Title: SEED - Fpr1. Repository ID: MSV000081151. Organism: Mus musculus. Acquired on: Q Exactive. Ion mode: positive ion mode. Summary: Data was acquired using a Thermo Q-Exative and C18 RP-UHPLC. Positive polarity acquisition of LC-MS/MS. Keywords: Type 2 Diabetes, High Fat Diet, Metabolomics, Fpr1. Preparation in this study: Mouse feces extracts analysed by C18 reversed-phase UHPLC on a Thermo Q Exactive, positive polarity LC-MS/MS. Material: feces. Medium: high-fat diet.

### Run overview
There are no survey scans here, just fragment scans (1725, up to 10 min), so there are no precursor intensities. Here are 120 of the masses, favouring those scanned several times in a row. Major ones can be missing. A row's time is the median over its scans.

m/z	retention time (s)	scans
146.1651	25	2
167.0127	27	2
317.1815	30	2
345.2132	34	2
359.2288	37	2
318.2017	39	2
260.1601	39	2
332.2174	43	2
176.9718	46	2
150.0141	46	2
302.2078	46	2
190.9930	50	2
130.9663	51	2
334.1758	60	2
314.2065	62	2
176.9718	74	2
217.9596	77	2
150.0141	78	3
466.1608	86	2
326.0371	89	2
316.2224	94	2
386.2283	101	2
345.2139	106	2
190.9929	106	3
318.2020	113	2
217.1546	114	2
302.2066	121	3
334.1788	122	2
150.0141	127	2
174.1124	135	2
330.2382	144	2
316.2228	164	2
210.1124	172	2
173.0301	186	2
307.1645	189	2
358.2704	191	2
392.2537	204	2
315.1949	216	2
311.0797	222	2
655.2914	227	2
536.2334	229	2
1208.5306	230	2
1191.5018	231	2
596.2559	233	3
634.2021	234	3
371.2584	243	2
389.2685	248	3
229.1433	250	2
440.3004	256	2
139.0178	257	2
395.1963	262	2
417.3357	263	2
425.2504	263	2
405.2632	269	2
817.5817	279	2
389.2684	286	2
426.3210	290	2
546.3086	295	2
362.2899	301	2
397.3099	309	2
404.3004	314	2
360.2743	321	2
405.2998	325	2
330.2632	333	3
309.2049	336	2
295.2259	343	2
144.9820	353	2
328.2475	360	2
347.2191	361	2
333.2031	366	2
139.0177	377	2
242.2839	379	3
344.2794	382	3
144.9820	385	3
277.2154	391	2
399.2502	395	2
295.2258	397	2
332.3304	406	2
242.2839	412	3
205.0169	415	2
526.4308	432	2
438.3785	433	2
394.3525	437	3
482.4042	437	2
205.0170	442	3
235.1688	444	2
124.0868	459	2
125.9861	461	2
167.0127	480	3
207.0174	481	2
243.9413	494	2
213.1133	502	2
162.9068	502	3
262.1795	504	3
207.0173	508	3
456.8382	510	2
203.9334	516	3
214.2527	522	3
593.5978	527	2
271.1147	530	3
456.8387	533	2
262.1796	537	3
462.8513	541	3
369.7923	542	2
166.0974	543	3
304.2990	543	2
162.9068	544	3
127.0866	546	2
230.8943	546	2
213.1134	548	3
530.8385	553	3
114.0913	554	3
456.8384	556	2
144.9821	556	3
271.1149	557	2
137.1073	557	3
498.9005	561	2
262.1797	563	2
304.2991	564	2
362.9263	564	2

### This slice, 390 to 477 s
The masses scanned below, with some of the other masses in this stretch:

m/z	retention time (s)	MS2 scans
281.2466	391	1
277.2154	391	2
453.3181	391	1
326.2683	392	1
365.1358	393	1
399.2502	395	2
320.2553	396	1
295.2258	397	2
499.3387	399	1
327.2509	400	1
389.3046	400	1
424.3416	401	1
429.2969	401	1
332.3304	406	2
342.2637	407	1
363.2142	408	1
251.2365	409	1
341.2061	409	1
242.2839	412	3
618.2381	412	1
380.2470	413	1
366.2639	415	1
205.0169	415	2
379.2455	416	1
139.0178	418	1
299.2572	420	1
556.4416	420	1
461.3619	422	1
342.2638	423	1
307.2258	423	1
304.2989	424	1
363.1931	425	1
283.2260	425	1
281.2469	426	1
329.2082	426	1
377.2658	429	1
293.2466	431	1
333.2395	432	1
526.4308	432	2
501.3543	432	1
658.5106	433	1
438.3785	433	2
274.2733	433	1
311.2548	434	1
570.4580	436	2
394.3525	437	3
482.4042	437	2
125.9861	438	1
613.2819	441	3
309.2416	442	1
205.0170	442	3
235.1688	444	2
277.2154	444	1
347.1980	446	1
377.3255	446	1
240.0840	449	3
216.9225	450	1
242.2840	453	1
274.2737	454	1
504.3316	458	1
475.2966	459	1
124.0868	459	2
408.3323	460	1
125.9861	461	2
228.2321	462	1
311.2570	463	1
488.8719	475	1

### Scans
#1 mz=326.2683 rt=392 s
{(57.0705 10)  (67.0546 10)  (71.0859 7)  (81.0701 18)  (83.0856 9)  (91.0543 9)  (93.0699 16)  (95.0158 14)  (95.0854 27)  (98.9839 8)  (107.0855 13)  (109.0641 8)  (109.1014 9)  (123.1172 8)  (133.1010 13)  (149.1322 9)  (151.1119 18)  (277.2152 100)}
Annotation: Tentatively the lipid FA 18:3;O methyl ester (C19H32O3, [M+NH4]+). Confidence 0.55.
Annotated peaks: 57.0705: C4H9+ | 67.0546: C5H7+ | 71.0859: C5H11+ | 81.0701: C6H9+ | 83.0856: C6H11+ | 91.0543: C7H7+ | 93.0699: C7H9+ | 95.0854: C7H11+ | 107.0855: C8H11+ | 109.0641: C7H9O+ | 109.1014: C8H13+ | 123.1172: C9H15+ | 133.1010: C10H13+ | 149.1322: C11H17+ | 151.1119: C10H15O+ | 277.2152: C18H29O2+

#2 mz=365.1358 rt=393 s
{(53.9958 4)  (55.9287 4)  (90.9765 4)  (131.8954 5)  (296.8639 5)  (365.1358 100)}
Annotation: The ion is C20H22NaO5+. Another ion of the same compound would help confirm this.

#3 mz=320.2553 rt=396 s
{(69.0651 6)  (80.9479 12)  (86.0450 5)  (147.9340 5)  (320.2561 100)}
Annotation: The ion is C18H35NNaO2+. Another ion of the same compound would help confirm this.

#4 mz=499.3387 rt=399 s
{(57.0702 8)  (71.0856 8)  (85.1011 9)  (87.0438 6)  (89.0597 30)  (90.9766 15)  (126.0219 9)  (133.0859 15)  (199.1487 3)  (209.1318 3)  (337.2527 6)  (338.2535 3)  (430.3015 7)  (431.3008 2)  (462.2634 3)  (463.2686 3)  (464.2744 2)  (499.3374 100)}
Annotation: Fragments with one fitting formula: 133.0859 C6H13O3+, 89.0597 C4H9O2+, 87.0438 C4H7O2+, 85.1011 C6H13+, 71.0856 C5H11+, 57.0702 C4H9+. Formula: undetermined. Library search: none.

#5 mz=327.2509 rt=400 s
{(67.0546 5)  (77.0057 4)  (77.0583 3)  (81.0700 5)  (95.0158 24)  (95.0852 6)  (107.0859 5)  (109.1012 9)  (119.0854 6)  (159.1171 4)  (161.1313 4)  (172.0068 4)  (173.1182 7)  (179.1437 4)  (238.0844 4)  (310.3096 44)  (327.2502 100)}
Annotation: Tentative composition C17H36NaO4+. Another ion of the same compound would help confirm this.

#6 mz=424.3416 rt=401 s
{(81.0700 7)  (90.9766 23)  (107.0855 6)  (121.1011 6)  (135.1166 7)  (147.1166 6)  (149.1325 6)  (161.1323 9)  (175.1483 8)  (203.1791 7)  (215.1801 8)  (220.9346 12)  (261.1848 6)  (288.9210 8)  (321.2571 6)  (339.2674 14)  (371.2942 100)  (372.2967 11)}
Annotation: Likely formula C25H42O4 ([M+NH4]+, ion C25H46NO4+). Confidence 0.96. Class: Steroids and steroid derivatives.
Possible structures for C25H42O4 [M+NH4]+ (probability): Methyl Deoxycholate, COC(=O)CCC(C)C1CCC2C3CCC4CC(O)CCC4(C)C3CC(O)C12C: 0.24 | COC(=O)CCC(C)C1CCC2C3C(O)CC4CC(O)CCC4(C)C3CCC12C: 0.06 | COC(=O)CCC(C)C1CCC2C3CCC4CC(O)CCC4(C)C3C(O)CC12C: 0.04 | CC(CCC(=O)O)C1CCC2C3C(CCC12C)C1(C)CCC(O)CC1CC3(C)O: 0.03 | not listed: 0.63
Annotated peaks: 81.0700: C6H9+ | 107.0855: C8H11+ | 121.1011: C9H13+ | 135.1166: C10H15+ | 147.1166: C11H15+ | 149.1325: C11H17+ | 161.1323: C12H17+ | 175.1483: C13H19+ | 203.1791: C15H23+ | 215.1801: C16H23+ | 321.2571: C24H33+ | 339.2674: C24H35O+ | 371.2942: C25H39O2+ loss of 2 H2O + NH3

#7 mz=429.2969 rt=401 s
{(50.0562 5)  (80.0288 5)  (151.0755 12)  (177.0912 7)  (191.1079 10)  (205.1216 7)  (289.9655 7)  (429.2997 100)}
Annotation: Elutes with scan 6, and together they fit one molecule, C25H42O4, as [M+NH4]+ there and [M+Na]+ here. Tentatively COC(=O)CCC(C)C1CCC2C3C(O)CC4CC(O)CCC4(C)C3CCC12C or a related isomer (C25H42O4, [M+Na]+). Confidence 0.69. Class: Steroids and steroid derivatives. Another ion of the same compound would help confirm this.
Annotated peaks: 151.0755: C9H11O2+ | 177.0912: C11H13O2+ | 205.1216: C13H17O2+ | 429.2997: C25H42NaO4+ (precursor)

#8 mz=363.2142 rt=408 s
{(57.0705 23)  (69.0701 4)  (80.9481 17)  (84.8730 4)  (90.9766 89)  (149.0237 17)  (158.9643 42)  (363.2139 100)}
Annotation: The ion is C19H32NaO5+. Another ion of the same compound would help confirm this.

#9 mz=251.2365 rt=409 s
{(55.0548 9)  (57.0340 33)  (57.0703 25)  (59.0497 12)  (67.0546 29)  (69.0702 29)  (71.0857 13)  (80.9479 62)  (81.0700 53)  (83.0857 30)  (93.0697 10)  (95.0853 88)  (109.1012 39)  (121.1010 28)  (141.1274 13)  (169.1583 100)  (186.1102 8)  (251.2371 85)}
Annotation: Likely formula C17H30O ([M+H]+, ion C17H31O+). Confidence 0.84. Class: Organooxygen compounds.
Possible structures for C17H30O [M+H]+ (probability): CCCCCCCCC(=O)C=CC1CCCCC1 (in silico): 0.11 | not listed: 0.89
Annotated peaks: 55.0548: C4H7+ | 57.0340: C3H5O+ | 57.0703: C4H9+ | 59.0497: C3H7O+ | 67.0546: C5H7+ | 69.0702: C5H9+ | 71.0857: C5H11+ | 81.0700: C6H9+ | 83.0857: C6H11+ | 93.0697: C7H9+ | 95.0853: C7H11+ | 109.1012: C8H13+ | 121.1010: C9H13+ | 141.1274: C9H17O+ | 169.1583: C11H21O+ loss of C6H10 | 251.2371: C17H31O+ (precursor)

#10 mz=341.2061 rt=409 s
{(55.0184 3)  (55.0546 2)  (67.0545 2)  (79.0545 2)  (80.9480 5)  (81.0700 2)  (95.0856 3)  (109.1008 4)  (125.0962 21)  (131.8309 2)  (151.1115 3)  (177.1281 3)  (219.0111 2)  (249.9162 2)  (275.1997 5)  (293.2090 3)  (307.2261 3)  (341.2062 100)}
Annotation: Fragments with one fitting formula: 151.1115 C10H15O+, 125.0962 C8H13O+, 109.1008 C8H13+, 95.0856 C7H11+, 81.0700 C6H9+, 79.0545 C6H7+, 67.0545 C5H7+, 55.0546 C4H7+, 55.0184 C3H3O+. Formula candidates: C17H29N2O5+ 0.12. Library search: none.

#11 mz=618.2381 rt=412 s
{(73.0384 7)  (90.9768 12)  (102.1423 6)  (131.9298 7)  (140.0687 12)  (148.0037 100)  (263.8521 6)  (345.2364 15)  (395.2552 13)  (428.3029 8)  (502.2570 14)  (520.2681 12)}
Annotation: Tentatively 3-Sulfocholyltaurine, CC(CCC(=O)NCCS(=O)(=O)O)C1CCC2C3C(O)CC4CC(OS(=O)(=O)O)CCC4(C)C3CC(O)C12C or a related isomer (C26H45NO10S2, [M+Na]+). Confidence 0.50. Class: Steroids and steroid derivatives.
Possible structures for C26H45NO10S2 [M+Na]+ (probability): 3-Sulfocholyltaurine, CC(CCC(=O)NCCS(=O)(=O)O)C1CCC2C3C(O)CC4CC(OS(=O)(=O)O)CCC4(C)C3CC(O)C12C: 0.13 | CC(CCC(=O)NCCS(=O)(=O)O)C1CCC2C3C(OS(=O)(=O)O)CC4CC(O)CCC4(C)C3CC(O)C12C: 0.09 | CC(CCC(=O)NCCS(=O)(=O)O)C1CCC2C3C(OS(=O)(=O)O)C(O)C4CC(O)CCC4(C)C3CCC12C: 0.07 | not listed: 0.71
Annotated peaks: 140.0687: C5H11NNaO2+

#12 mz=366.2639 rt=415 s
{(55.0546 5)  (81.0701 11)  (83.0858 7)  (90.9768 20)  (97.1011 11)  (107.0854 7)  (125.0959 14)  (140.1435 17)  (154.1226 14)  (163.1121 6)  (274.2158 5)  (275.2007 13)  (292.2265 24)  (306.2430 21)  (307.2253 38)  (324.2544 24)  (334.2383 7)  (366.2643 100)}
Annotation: The ion is C21H36NO4+. Confidence 0.99.
Annotated peaks: 55.0546: C4H7+ | 81.0701: C6H9+ | 83.0858: C6H11+ | 97.1011: C7H13+ | 107.0854: C8H11+ | 125.0959: C8H13O+ | 140.1435: C9H18N+ | 154.1226: C9H16NO+ | 163.1121: C11H15O+ | 274.2158: C18H28NO+ loss of C3H8O3 | 275.2007: C18H27O2+ loss of C3H9NO2 | 292.2265: C18H30NO2+ loss of C3H6O2 | 306.2430: C19H32NO2+ loss of C2H4O2 | 324.2544: C19H34NO3+ loss of C2H2O | 334.2383: C20H32NO3+ loss of CH4O | 366.2643: C21H36NO4+ (precursor)

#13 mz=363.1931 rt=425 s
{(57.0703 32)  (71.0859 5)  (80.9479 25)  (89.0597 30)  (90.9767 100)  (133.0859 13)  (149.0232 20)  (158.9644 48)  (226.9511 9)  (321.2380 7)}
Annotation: Fragments with one fitting formula: 133.0859 C6H13O3+, 89.0597 C4H9O2+, 57.0703 C4H9+. Formula: undetermined. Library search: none.

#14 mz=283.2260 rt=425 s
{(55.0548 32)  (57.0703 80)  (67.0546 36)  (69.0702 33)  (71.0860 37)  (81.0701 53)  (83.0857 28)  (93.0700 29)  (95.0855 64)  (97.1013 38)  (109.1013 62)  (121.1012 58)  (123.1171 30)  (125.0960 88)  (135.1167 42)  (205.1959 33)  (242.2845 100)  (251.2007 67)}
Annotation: Tentative composition C17H31O3+. A better scan would help confirm this. Confidence 0.76.
Annotated peaks: 55.0548: C4H7+ | 57.0703: C4H9+ | 67.0546: C5H7+ | 69.0702: C5H9+ | 71.0860: C5H11+ | 81.0701: C6H9+ | 83.0857: C6H11+ | 93.0700: C7H9+ | 95.0855: C7H11+ | 97.1013: C7H13+ | 109.1013: C8H13+ | 121.1012: C9H13+ | 123.1171: C9H15+ | 125.0960: C8H13O+ | 135.1167: C10H15+ | 205.1959: C15H25+ loss of C2H6O3 | 251.2007: C16H27O2+ loss of CH4O

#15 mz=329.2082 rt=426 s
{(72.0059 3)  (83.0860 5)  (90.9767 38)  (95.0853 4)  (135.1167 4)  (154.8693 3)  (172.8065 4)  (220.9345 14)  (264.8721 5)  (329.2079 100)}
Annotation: The ion is C19H30NaO3+. Another ion of the same compound would help confirm this.

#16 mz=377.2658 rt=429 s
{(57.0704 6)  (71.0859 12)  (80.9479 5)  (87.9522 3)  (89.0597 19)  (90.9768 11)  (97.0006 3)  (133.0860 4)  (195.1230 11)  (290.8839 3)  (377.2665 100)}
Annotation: Fragments with one fitting formula: 133.0860 C6H13O3+, 89.0597 C4H9O2+, 71.0859 C5H11+, 57.0704 C4H9+. Formula: undetermined. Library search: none.

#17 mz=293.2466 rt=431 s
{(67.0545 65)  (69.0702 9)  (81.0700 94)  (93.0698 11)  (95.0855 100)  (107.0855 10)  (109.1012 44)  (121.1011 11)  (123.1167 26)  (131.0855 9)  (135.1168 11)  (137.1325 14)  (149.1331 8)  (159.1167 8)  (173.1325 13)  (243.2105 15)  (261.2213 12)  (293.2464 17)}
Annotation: Tentatively the lipid FA 18:3 methyl ester (C19H32O2, [M+H]+). Confidence 0.84.
Annotated peaks: 67.0545: C5H7+ | 69.0702: C5H9+ | 81.0700: C6H9+ | 93.0698: C7H9+ | 95.0855: C7H11+ | 107.0855: C8H11+ | 109.1012: C8H13+ | 121.1011: C9H13+ | 123.1167: C9H15+ | 131.0855: C10H11+ | 135.1168: C10H15+ | 137.1325: C10H17+ | 149.1331: C11H17+ | 159.1167: C12H15+ | 243.2105: C18H27+ | 261.2213: C18H29O+ loss of CH4O | 293.2464: C19H33O2+ (precursor)

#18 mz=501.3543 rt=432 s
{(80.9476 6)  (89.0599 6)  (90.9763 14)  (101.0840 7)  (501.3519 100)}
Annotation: The ion is C29H50NaO5+. Another ion of the same compound would help confirm this.

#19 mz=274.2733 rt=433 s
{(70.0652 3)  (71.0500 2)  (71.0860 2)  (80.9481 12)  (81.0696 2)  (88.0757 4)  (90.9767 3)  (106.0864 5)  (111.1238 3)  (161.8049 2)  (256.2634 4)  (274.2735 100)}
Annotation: The ion is C16H36NO2+. Confidence 0.99. Class: Fatty Acyls.
Annotated peaks: 71.0500: C4H7O+ | 71.0860: C5H11+ | 81.0696: C6H9+ | 256.2634: C16H34NO+ loss of H2O | 274.2735: C16H36NO2+ (precursor)

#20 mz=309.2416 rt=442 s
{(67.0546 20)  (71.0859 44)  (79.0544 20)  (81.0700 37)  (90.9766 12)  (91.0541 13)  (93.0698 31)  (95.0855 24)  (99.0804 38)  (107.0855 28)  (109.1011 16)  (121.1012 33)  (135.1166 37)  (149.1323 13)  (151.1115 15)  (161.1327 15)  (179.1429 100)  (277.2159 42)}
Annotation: Tentatively the lipid FA 18:3;O methyl ester (C19H32O3, [M+H]+). Confidence 0.65.
Annotated peaks: 67.0546: C5H7+ | 71.0859: C5H11+ | 79.0544: C6H7+ | 81.0700: C6H9+ | 91.0541: C7H7+ | 93.0698: C7H9+ | 95.0855: C7H11+ | 99.0804: C6H11O+ | 107.0855: C8H11+ | 109.1011: C8H13+ | 121.1012: C9H13+ | 135.1166: C10H15+ | 149.1323: C11H17+ | 151.1115: C10H15O+ | 161.1327: C12H17+ | 179.1429: C12H19O+ | 277.2159: C18H29O2+ loss of CH4O

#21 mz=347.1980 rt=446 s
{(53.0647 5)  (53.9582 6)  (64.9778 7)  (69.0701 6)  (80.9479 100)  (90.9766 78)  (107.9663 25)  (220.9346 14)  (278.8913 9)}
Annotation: Elutes with scan 20, and together they fit one molecule, C19H32O3, as [M+H]+ there and [M+K]+ here. So this ion is probably C19H32KO3+.

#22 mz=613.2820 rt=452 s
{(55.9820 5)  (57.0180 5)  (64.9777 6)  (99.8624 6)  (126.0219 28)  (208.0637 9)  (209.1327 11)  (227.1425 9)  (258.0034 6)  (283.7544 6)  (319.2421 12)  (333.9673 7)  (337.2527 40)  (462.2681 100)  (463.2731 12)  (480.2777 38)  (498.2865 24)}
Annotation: Tentatively 3-Sulfocholyltaurine, CC(CCC(=O)NCCS(=O)(=O)O)C1CCC2C3C(O)CC4CC(OS(=O)(=O)O)CCC4(C)C3CC(O)C12C or a related isomer (C26H45NO10S2, [M+NH4]+). Confidence 0.52. Class: Steroids and steroid derivatives.
Possible structures for C26H45NO10S2 [M+NH4]+ (probability): 3-Sulfocholyltaurine, CC(CCC(=O)NCCS(=O)(=O)O)C1CCC2C3C(O)CC4CC(OS(=O)(=O)O)CCC4(C)C3CC(O)C12C: 0.28 | CC(CCC(=O)NCCS(=O)(=O)O)C1CCC2C3C(OS(=O)(=O)O)CC4CC(O)CCC4(C)C3CC(O)C12C: 0.14 | CC(CCC(=O)NCCS(=O)(=O)O)C1CCC2C3C(O)CC4CC(O)CCC4(C)C3CC(OS(=O)(=O)O)C12C (in silico): 0.03 | not listed: 0.55
Annotated peaks: 126.0219: C2H8NO3S+ | 208.0637: C7H14NO4S+ | 227.1425: C16H19O+ | 333.9673: C10H8NO8S2+ | 462.2681: C22H40NO9+

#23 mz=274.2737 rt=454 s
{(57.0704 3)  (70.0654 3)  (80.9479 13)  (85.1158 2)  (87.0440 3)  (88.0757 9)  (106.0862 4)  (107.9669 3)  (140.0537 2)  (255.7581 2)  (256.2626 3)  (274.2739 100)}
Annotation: The ion is C16H36NO2+. Confidence 0.91.
Annotated peaks: 57.0704: C4H9+ | 70.0654: C4H8N+ | 87.0440: C4H7O2+ | 88.0757: C4H10NO+ | 106.0862: C4H12NO2+ | 256.2626: C16H34NO+ loss of H2O | 274.2739: C16H36NO2+ (precursor)

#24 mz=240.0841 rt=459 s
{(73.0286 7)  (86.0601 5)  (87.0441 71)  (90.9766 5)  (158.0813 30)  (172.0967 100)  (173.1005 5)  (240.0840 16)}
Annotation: Tentative composition C9H15NNaO5+. Another ion of the same compound would help confirm this. Confidence 0.86.
Annotated peaks: 73.0286: C3H5O2+ | 86.0601: C4H8NO+ | 87.0441: C4H7O2+ | 158.0813: C7H12NO3+ loss of C2H3NaO2 | 172.0967: C8H14NO3+ loss of CHNaO2 | 240.0840: C9H15NNaO5+ (precursor)

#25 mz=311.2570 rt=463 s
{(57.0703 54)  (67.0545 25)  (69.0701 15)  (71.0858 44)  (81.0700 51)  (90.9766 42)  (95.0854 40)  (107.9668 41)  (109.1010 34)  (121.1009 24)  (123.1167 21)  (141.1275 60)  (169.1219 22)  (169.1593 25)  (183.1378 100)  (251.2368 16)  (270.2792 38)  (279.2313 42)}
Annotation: Likely formula C19H34O3 ([M+H]+, ion C19H35O3+). Confidence 0.76.
Annotated peaks: 57.0703: C4H9+ | 67.0545: C5H7+ | 69.0701: C5H9+ | 71.0858: C5H11+ | 81.0700: C6H9+ | 95.0854: C7H11+ | 109.1010: C8H13+ | 121.1009: C9H13+ | 123.1167: C9H15+ | 141.1275: C9H17O+ | 169.1219: C10H17O2+ | 169.1593: C11H21O+ | 183.1378: C11H19O2+ | 251.2368: C17H31O+ loss of C2H4O2 | 279.2313: C18H31O2+ loss of CH4O

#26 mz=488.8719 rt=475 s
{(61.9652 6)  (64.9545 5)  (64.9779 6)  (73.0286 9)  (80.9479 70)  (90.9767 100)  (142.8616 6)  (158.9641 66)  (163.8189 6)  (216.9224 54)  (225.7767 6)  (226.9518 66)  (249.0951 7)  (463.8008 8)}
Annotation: Likely inorganic or metal-containing ion. Confidence 0.80.

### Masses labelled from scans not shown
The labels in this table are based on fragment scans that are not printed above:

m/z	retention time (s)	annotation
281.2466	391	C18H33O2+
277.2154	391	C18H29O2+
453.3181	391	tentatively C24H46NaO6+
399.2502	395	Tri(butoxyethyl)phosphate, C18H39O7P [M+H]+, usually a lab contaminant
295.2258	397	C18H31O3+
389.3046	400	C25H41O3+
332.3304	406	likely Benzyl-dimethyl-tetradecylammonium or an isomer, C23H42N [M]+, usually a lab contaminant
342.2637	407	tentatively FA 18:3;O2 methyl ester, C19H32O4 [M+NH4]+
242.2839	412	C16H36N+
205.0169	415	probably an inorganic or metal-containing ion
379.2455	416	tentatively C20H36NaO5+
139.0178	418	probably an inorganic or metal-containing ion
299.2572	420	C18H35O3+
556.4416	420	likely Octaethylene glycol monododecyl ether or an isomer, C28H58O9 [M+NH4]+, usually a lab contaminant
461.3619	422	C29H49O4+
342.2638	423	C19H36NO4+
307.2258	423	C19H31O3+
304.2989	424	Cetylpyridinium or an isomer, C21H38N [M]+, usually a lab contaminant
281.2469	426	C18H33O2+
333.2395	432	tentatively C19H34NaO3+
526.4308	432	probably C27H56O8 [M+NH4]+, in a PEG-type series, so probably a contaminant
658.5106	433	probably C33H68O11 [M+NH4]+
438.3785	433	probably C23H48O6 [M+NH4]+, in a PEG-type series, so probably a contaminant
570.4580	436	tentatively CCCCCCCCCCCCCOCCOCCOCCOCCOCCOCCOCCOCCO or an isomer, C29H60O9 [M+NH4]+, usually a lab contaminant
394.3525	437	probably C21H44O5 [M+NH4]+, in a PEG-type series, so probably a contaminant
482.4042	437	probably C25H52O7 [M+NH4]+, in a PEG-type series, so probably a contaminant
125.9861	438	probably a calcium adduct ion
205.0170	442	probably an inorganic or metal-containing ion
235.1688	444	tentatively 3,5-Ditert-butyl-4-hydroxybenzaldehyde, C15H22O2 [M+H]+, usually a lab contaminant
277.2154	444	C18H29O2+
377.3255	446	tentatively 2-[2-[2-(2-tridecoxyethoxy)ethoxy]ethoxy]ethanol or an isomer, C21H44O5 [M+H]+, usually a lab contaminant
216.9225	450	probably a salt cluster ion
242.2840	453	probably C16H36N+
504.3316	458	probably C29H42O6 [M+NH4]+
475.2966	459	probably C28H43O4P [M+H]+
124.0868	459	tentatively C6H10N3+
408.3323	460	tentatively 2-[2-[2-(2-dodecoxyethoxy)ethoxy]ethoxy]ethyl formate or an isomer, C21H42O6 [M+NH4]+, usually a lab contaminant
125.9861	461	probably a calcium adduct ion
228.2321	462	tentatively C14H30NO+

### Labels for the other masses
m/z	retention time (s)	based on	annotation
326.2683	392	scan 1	tentatively FA 18:3;O methyl ester, C19H32O3 [M+NH4]+
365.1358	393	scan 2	probably C20H22NaO5+
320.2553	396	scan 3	probably C18H35NNaO2+
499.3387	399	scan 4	unknown
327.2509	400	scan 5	tentatively C17H36NaO4+
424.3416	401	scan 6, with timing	probably [M+NH4]+ of the molecule that gives 429.2969 (C25H42O4)
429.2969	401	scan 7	tentatively COC(=O)CCC(C)C1CCC2C3C(O)CC4CC(O)CCC4(C)C3CCC12C or an isomer, C25H42O4 [M+Na]+
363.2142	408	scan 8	probably C19H32NaO5+
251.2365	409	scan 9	probably C17H30O [M+H]+
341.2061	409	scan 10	unknown
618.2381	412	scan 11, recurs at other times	tentatively 3-Sulfocholyltaurine or an isomer, C26H45NO10S2 [M+Na]+ (perhaps background, or a peak's tail)
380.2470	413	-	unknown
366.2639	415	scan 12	C21H36NO4+
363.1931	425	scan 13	unknown
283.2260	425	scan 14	tentatively C17H31O3+
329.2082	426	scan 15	probably C19H30NaO3+
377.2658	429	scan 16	unknown
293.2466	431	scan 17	tentatively FA 18:3 methyl ester, C19H32O2 [M+H]+
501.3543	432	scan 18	probably C29H50NaO5+
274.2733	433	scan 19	C16H36NO2+
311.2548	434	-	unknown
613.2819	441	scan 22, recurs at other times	tentatively 3-Sulfocholyltaurine or an isomer, C26H45NO10S2 [M+NH4]+ (perhaps background, or a peak's tail)
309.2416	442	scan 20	tentatively FA 18:3;O methyl ester, C19H32O3 [M+H]+
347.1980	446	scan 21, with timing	probably [M+K]+ of the molecule that gives 309.2416 (tentatively FA 18:3;O methyl ester)
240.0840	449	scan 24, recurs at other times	tentatively C9H15NNaO5+ (perhaps background, or a peak's tail)
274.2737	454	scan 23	C16H36NO2+
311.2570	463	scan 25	probably C19H34O3 [M+H]+
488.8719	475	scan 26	probably an inorganic or metal-containing ion

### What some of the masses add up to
- At 401 s, 2 masses probably come from one molecule, tentatively COC(=O)CCC(C)C1CCC2C3C(O)CC4CC(O)CCC4(C)C3CCC12C or an isomer (C25H42O4): 429.2969 [M+Na]+ and 424.3416 [M+NH4]+.
- At 442 s, 2 masses probably come from one molecule, tentatively FA 18:3;O methyl ester (C19H32O3): 309.2416 [M+H]+ and 347.1980 [M+K]+.